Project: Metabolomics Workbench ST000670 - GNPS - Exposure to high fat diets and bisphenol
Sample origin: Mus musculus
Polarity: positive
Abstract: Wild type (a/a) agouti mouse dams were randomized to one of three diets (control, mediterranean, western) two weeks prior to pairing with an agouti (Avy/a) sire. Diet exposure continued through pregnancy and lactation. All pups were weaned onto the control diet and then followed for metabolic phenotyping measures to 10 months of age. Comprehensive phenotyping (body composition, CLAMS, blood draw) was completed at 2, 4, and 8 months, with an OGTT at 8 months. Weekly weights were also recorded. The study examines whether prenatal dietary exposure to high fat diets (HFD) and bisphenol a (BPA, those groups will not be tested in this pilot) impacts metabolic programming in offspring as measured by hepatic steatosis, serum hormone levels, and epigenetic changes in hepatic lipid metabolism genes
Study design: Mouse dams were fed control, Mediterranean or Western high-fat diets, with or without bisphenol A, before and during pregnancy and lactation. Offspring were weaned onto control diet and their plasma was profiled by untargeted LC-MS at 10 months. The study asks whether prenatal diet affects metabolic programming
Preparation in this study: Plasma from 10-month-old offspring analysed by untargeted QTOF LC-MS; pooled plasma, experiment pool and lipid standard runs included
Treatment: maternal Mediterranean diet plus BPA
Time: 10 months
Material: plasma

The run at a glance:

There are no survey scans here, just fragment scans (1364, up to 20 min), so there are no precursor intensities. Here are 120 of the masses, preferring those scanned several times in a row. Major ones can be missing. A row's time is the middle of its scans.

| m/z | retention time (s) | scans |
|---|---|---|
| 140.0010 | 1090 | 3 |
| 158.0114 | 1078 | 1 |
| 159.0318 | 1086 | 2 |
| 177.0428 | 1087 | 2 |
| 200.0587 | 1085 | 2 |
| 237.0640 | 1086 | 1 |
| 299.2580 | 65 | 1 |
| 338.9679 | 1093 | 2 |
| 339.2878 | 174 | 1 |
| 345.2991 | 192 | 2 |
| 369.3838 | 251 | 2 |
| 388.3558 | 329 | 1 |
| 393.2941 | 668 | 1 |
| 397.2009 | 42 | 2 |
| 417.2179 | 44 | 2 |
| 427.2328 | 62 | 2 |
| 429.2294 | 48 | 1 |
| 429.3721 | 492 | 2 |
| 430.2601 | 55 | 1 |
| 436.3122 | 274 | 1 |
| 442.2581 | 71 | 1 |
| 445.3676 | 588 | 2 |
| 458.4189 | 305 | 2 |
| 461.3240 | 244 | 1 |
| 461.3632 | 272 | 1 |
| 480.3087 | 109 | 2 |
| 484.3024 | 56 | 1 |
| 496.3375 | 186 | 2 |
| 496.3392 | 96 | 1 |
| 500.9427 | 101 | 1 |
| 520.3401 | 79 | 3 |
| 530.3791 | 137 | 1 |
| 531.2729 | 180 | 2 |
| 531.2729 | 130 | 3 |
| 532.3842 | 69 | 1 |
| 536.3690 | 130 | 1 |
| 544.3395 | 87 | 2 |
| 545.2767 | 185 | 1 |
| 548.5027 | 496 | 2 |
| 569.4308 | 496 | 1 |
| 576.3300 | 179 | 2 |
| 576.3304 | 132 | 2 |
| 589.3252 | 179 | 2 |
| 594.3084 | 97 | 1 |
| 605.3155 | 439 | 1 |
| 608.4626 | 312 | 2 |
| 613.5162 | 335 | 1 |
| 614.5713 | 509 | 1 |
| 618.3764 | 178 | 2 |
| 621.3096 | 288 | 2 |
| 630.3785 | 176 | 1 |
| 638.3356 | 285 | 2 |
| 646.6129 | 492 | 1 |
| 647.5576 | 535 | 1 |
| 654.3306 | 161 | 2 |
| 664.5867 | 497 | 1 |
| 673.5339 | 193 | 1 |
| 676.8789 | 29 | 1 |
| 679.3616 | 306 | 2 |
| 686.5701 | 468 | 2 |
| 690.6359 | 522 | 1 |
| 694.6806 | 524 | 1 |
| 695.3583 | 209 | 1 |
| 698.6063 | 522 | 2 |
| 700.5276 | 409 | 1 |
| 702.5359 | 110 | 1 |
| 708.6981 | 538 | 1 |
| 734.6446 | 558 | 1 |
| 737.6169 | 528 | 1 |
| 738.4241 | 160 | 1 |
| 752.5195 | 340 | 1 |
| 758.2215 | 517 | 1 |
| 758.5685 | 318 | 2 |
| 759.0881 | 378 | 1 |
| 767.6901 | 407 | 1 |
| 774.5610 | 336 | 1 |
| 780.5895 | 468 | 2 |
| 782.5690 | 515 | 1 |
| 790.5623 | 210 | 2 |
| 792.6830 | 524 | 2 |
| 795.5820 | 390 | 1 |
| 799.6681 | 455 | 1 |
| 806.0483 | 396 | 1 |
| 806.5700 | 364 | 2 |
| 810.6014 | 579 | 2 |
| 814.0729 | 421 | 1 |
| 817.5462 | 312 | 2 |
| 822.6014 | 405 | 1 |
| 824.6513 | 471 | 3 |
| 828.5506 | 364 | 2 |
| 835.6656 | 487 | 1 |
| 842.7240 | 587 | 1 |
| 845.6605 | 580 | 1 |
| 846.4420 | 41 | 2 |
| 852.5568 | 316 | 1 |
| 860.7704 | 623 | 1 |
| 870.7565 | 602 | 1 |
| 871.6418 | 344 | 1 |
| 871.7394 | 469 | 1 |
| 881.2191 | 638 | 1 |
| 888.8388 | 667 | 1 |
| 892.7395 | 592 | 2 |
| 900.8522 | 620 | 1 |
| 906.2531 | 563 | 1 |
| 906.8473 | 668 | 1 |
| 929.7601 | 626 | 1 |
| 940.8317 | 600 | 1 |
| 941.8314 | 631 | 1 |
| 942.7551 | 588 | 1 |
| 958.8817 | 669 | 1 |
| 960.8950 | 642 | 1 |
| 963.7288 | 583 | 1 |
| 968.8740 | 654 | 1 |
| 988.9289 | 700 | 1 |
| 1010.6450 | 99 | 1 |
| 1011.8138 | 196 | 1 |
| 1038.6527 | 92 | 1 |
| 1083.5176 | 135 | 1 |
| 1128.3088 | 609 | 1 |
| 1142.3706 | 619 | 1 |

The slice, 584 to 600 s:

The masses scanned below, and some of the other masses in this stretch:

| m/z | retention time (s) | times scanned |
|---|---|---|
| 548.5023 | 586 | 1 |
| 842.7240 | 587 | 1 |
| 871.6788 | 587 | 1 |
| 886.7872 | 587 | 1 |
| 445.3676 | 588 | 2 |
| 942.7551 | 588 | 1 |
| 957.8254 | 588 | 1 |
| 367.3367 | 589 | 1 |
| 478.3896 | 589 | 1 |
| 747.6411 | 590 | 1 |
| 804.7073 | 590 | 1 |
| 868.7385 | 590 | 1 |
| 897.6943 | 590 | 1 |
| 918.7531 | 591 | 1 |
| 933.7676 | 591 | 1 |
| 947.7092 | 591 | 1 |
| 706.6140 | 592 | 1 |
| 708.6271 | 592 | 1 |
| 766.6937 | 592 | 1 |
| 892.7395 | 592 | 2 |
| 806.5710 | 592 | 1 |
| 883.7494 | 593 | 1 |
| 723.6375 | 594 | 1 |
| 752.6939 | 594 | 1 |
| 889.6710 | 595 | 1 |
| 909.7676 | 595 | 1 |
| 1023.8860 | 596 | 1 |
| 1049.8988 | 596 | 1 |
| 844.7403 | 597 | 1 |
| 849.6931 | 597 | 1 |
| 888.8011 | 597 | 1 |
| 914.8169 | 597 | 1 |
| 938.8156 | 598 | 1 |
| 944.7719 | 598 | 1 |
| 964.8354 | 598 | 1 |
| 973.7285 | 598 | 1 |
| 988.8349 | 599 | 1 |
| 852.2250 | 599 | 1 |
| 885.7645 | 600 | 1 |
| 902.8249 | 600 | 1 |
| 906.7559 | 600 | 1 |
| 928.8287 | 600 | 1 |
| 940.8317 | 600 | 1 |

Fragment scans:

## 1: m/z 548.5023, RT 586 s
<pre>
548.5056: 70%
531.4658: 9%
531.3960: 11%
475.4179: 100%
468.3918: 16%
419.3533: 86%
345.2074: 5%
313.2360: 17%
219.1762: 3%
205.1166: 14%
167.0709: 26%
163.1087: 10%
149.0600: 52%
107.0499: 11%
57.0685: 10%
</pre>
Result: Likely Irganox 1076, CCCCCCCCCCCCCCCCCCOC(=O)CCc1cc(C(C)(C)C)c(O)c(C(C)(C)C)c1 or a close isomer (C35H62O3, [M+NH4]+). Confidence 0.85. Likely class: Fatty Acyls.
Possible structures for C35H62O3 [M+NH4]+ (probability): 0.38 Irganox 1076, CCCCCCCCCCCCCCCCCCOC(=O)CCc1cc(C(C)(C)C)c(O)c(C(C)(C)C)c1; 0.03 octadecyl 3-(2,3-ditert-butyl-4-hydroxyphenyl)propanoate, CCCCCCCCCCCCCCCCCCOC(=O)CCc1ccc(O)c(C(C)(C)C)c1C(C)(C)C; 0.59 something else
Peak assignments: 57.0685 C4H9+; 107.0499 C7H7O+; 149.0600 C9H9O2+; 167.0709 C9H11O3+; 419.3533 C27H47O3+ (loss of C8H19N); 475.4179 C31H55O3+ (loss of C4H11N); 548.5056 C35H66NO3+ precursor

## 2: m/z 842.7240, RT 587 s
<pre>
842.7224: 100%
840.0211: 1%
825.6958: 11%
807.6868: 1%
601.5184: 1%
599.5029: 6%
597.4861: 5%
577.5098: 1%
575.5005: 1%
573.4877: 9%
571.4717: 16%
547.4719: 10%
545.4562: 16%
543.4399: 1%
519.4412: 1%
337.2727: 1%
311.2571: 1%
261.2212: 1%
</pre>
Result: triacylglycerol; TG 50:5; C53H92O6; [M+NH4]+. Only the total of carbons and double bonds is known.
Peak assignments: 261.2212 C18H29O+; 311.2571 C19H35O3+; 337.2727 C21H37O3+; 519.4412 C33H59O4+; 543.4399 C35H59O4+; 545.4562 C35H61O4+; 547.4719 C35H63O4+; 571.4717 C37H63O4+; 573.4877 C37H65O4+; 575.5005 C37H67O4+; 597.4861 C39H65O4+; 599.5029 C39H67O4+; 601.5184 C39H69O4+; 807.6868 C53H91O5+ (loss of H2O + NH3); 825.6958 C53H93O6+ (loss of NH3); 842.7224 C53H96NO6+ precursor

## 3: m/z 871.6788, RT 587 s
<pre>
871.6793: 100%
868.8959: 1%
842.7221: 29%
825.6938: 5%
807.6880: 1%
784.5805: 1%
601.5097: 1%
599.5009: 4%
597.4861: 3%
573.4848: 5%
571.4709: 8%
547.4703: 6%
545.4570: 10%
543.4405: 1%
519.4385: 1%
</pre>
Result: Best ion formula, uncertain: C55H92NaO6+.

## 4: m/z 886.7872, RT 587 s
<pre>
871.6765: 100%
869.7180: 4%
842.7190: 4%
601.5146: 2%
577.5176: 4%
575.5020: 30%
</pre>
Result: Level 3: TG 53:4 | C56H100O6 | [M+NH4]+.
Peak assignments: 575.5020 C37H67O4+

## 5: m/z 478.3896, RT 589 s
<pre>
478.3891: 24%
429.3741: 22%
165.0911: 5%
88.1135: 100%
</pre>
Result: Best ion formula, uncertain: C29H52NO4+.

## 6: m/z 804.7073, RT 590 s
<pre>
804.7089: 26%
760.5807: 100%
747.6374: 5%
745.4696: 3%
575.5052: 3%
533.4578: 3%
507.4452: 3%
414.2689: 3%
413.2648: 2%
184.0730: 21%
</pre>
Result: Best ion formula, uncertain: C50H94NO6+. Some main peaks are unassigned, so the spectrum may be mixed.

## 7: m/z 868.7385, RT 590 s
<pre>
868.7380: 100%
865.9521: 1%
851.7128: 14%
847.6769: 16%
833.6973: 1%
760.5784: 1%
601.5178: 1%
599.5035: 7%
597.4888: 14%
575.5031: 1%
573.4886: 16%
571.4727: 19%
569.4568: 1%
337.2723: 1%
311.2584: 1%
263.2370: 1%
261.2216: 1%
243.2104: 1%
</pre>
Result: [M+NH4]+ of TG 52:6, C55H94O6 (rule-based lipid annotation). Only the total of carbons and double bonds is known.
Peak assignments: 261.2216 C18H29O+; 337.2723 C21H37O3+; 571.4727 C37H63O4+; 573.4886 C37H65O4+; 597.4888 C39H65O4+; 599.5035 C39H67O4+; 833.6973 C55H93O5+ (loss of H2O + NH3); 851.7128 C55H95O6+ (loss of NH3); 868.7380 C55H98NO6+ precursor

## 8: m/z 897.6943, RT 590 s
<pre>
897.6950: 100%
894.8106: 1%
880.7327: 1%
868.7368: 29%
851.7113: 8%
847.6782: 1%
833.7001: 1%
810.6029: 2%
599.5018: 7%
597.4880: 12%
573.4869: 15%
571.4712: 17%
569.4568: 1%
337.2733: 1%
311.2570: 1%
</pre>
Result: Ion formula C57H94NaO6+; adduct and structure open. Confidence 0.93. Likely class: Glycerolipids. This ion alone may not settle the call.

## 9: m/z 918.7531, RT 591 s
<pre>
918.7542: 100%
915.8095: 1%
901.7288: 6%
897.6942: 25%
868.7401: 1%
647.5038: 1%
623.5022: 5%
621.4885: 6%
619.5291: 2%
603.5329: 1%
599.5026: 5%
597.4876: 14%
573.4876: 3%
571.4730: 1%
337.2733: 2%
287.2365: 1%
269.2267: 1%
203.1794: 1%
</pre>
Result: Level 3: TG 56:9 | C59H96O6 | [M+NH4]+. Only the total of carbons and double bonds is known.
Peak assignments: 337.2733 C21H37O3+; 573.4876 C37H65O4+; 597.4876 C39H65O4+; 599.5026 C39H67O4+; 619.5291 C39H71O5+; 621.4885 C41H65O4+; 623.5022 C41H67O4+; 868.7401 C55H98NO6+ (loss of C4H2); 901.7288 C59H97O6+ (loss of NH3); 918.7542 C59H100NO6+ precursor

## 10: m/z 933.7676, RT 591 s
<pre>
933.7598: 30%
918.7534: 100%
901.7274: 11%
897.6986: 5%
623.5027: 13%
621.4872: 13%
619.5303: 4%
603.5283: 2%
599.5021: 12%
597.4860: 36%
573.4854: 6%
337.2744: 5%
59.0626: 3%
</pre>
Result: Best ion formula, uncertain: C59H101N2O6+. This ion alone may not settle the call.

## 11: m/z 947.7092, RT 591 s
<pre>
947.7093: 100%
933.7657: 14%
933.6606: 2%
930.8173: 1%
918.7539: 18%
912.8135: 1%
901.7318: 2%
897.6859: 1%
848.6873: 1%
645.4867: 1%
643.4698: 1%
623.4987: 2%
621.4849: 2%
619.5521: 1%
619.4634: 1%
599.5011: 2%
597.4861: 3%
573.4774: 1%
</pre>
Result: Best ion formula, uncertain: C61H96NaO6+. A better scan would help confirm this.

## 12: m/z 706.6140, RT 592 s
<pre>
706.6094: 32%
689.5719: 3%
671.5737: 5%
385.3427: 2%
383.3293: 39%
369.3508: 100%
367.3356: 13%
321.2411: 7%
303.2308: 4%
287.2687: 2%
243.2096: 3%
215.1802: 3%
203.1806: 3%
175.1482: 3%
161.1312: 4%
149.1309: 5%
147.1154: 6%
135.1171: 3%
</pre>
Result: [M+NH4]+ of CE 20:4;O, C47H76O3. Confidence 0.94.
Peak assignments: 303.2308 C20H31O2+; 321.2411 C20H33O3+; 367.3356 C27H43+; 369.3508 C27H45+; 383.3293 C27H43O+; 671.5737 C47H75O2+ (loss of H2O + NH3); 706.6094 C47H80NO3+ precursor

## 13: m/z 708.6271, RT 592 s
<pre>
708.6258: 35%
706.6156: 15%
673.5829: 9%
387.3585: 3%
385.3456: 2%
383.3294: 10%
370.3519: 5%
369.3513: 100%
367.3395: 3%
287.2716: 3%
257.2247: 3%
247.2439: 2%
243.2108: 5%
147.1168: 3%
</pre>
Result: Ion C47H82NO3+, likely [M+NH4]+ of C47H78O3; structure open. Confidence 0.89. Likely class: Steroids and steroid derivatives.
Peak assignments: 243.2108 C18H27+; 369.3513 C27H45+; 383.3294 C27H43O+; 708.6258 C47H82NO3+ precursor

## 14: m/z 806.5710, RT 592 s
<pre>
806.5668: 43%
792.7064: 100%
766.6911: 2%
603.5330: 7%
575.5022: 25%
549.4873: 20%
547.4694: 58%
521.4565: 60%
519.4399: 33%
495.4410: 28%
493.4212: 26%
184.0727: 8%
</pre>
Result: Best ion formula, uncertain: C46H81NO8P+. Confidence 0.64.
Peak assignments: 184.0727 C5H15NO4P+; 495.4410 C31H59O4+; 519.4399 C33H59O4+; 521.4565 C33H61O4+; 547.4694 C35H63O4+; 549.4873 C35H65O4+; 575.5022 C37H67O4+; 603.5330 C39H71O4+; 806.5668 C46H81NO8P+ precursor

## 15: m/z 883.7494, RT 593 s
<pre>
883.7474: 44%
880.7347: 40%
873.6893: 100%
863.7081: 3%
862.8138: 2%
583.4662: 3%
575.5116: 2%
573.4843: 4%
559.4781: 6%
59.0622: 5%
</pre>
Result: Best ion formula, uncertain: C55H99N2O6+. This ion alone may not settle the call. Some main peaks are unassigned, so the spectrum may be mixed.

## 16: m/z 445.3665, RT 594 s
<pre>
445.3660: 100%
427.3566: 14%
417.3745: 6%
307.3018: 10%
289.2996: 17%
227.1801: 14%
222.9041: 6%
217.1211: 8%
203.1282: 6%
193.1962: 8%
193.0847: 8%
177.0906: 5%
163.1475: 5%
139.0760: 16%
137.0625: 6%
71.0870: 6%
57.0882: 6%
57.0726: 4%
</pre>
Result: Ion formula C29H49O3+; adduct and structure open. A better scan would help confirm this. Confidence 0.96.
Possible structures for C29H48O3 [M+H]+ (probability): 0.07 CC(=CCC1=C(C)C(=O)C2(C)OC2(C)C1=O)CCCC(C)CCCC(C)CCCC(C)C; 0.03 Cc1c(C)c2c(c(C=O)c1O)CCC(C)(CCCC(C)CCCC(C)CCCC(C)C)O2; 0.90 something else
Peak assignments: 139.0760 C8H11O2+; 163.1475 C12H19+; 177.0906 C11H13O2+; 193.0847 C11H13O3+; 193.1962 C14H25+; 217.1211 C14H17O2+; 227.1801 C17H23+; 307.3018 C21H39O+ (loss of C8H10O2); 417.3745 C28H49O2+ (loss of CO); 427.3566 C29H47O2+ (loss of H2O); 445.3660 C29H49O3+ precursor

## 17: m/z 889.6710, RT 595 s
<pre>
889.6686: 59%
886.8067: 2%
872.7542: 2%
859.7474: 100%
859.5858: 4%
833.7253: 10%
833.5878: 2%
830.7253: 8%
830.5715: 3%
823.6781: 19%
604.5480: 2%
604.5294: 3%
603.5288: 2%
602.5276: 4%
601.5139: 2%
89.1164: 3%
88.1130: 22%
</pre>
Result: Elutes with scan 7, and together they fit one molecule, C55H94O6, as [M+NH4]+ there and [M+K]+ here. That would make the ion C55H94KO6+.

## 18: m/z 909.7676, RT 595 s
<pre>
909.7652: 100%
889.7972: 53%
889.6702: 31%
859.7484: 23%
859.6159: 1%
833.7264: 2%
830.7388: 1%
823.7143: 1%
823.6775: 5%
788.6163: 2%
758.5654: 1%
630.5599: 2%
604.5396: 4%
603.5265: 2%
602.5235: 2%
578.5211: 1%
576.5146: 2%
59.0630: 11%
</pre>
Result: Ion formula C57H101N2O6+; adduct and structure open. This ion alone may not settle the call.

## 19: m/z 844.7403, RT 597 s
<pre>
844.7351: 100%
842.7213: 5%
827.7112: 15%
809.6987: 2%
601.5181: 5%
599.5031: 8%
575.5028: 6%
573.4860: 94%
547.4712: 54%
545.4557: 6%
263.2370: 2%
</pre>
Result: Level 3: TG 50:4 | C53H94O6 | [M+NH4]+.
Peak assignments: 545.4557 C35H61O4+; 547.4712 C35H63O4+; 573.4860 C37H65O4+; 575.5028 C37H67O4+; 599.5031 C39H67O4+; 601.5181 C39H69O4+; 827.7112 C53H95O6+ (loss of NH3); 844.7351 C53H98NO6+ precursor

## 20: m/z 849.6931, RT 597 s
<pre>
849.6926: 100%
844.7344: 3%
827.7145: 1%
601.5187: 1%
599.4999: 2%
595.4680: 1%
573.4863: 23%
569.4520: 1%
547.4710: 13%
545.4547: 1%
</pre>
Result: Elutes with scan 19, and the two masses fit one molecule, C53H94O6, as [M+NH4]+ there and [M+Na]+ here. That would make the ion C53H94NaO6+.

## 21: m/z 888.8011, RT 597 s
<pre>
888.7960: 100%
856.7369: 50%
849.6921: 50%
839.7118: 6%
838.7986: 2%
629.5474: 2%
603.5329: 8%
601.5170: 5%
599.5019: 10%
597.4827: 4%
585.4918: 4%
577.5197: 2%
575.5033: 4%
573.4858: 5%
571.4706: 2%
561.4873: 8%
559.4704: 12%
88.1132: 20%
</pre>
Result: Best ion formula, uncertain: C56H106NO6+.

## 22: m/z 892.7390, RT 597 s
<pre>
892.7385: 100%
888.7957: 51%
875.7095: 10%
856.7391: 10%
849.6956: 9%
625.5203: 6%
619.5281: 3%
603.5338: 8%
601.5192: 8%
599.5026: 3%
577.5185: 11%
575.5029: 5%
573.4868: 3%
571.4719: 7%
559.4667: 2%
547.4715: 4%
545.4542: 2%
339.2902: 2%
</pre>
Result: Best ion formula, uncertain: C57H98NO6+. Confidence 0.80. Likely class: Glycerolipids.
Peak assignments: 339.2902 C21H39O3+; 547.4715 C35H63O4+; 571.4719 C37H63O4+; 573.4868 C37H65O4+; 575.5029 C37H67O4+; 577.5185 C37H69O4+; 599.5026 C39H67O4+; 601.5192 C39H69O4+; 603.5338 C39H71O4+; 619.5281 C39H71O5+; 625.5203 C41H69O4+; 849.6956 C55H93O6+ (loss of C2H5N); 875.7095 C57H95O6+ (loss of NH3); 892.7385 C57H98NO6+ precursor

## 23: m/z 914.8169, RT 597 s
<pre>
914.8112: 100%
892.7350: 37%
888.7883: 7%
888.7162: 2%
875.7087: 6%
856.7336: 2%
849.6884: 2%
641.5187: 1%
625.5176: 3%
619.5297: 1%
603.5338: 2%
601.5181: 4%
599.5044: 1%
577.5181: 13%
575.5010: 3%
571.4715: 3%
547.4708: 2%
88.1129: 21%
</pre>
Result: Best ion formula, uncertain: C58H108NO6+.

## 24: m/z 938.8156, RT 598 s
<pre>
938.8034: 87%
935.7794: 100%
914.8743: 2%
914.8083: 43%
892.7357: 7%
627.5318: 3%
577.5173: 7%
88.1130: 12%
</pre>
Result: Best ion formula, uncertain: C60H108NO6+.

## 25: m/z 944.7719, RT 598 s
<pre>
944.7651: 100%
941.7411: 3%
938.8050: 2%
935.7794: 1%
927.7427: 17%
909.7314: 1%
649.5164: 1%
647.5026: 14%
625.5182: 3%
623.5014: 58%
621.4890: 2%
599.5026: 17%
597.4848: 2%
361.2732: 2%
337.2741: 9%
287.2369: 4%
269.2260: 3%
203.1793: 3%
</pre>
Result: triacylglycerol; TG 58:10; C61H98O6; [M+NH4]+. Sum composition; the individual chains are not resolved.
Peak assignments: 203.1793 C15H23+; 269.2260 C20H29+; 287.2369 C20H31O+; 337.2741 C21H37O3+; 599.5026 C39H67O4+; 623.5014 C41H67O4+; 625.5182 C41H69O4+; 647.5026 C43H67O4+; 927.7427 C61H99O6+ (loss of NH3); 944.7651 C61H102NO6+ precursor

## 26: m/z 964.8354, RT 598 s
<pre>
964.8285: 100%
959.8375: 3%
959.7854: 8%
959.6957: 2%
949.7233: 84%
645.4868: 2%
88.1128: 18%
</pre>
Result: Best ion formula, uncertain: C62H110NO6+. A better scan would help confirm this.

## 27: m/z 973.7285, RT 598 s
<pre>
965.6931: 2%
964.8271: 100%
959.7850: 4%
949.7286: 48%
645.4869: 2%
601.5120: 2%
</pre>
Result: Ion formula C63H98NaO6+; adduct and structure open. This ion alone may not settle the call.

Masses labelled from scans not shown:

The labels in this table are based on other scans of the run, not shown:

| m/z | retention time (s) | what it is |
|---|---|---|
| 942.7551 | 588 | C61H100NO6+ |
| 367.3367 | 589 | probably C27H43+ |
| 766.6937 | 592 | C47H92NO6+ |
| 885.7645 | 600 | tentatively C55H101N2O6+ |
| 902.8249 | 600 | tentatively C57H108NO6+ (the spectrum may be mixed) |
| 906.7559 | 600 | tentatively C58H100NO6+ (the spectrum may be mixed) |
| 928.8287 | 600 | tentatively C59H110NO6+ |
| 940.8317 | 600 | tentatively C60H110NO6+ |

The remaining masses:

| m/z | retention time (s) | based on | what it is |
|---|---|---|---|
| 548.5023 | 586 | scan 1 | likely Irganox 1076 or an isomer, C35H62O3 [M+NH4]+, usually a lab contaminant |
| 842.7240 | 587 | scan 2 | TG 50:5, C53H92O6 [M+NH4]+ |
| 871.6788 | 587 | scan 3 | tentatively C55H92NaO6+ |
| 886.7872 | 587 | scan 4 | TG 53:4, C56H100O6 [M+NH4]+ |
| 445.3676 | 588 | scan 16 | probably C29H49O3+ |
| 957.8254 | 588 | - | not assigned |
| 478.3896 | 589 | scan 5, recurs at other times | tentatively C29H52NO4+ (perhaps background, or a peak's tail) |
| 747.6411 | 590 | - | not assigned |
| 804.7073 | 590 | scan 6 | tentatively C50H94NO6+ (the spectrum may be mixed) |
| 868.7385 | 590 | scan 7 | TG 52:6, C55H94O6 [M+NH4]+ |
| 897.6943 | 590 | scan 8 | probably C57H94NaO6+ |
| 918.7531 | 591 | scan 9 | TG 56:9, C59H96O6 [M+NH4]+ |
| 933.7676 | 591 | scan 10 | tentatively C59H101N2O6+ |
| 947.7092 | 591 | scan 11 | tentatively C61H96NaO6+ |
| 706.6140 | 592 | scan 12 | CE 20:4;O, C47H76O3 [M+NH4]+ |
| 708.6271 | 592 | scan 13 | probably C47H78O3 [M+NH4]+ |
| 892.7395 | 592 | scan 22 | tentatively C57H98NO6+ |
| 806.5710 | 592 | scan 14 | tentatively C46H81NO8P+ |
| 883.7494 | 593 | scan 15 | tentatively C55H99N2O6+ (the spectrum may be mixed) |
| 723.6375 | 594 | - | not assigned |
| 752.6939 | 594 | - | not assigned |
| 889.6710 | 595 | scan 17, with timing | probably [M+K]+ of the molecule that gives 868.7385 (TG 52:6) |
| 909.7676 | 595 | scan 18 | probably C57H101N2O6+ |
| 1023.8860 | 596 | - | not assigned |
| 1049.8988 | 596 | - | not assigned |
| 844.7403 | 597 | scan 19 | TG 50:4, C53H94O6 [M+NH4]+ |
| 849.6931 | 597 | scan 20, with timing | probably [M+Na]+ of the molecule that gives 844.7403 (TG 50:4) |
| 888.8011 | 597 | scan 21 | tentatively C56H106NO6+ |
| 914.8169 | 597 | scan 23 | tentatively C58H108NO6+ |
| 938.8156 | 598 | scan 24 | tentatively C60H108NO6+ |
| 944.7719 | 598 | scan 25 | TG 58:10, C61H98O6 [M+NH4]+ |
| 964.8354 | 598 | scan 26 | tentatively C62H110NO6+ |
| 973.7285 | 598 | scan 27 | probably C63H98NaO6+ |
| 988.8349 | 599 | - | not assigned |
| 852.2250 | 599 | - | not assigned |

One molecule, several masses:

- At 590 s, 2 masses probably come from one molecule, TG 52:6 (C55H94O6): 868.7385 [M+NH4]+ and 889.6710 [M+K]+.
- At 597 s, 2 masses probably come from one molecule, TG 50:4 (C53H94O6): 844.7403 [M+NH4]+ and 849.6931 [M+Na]+.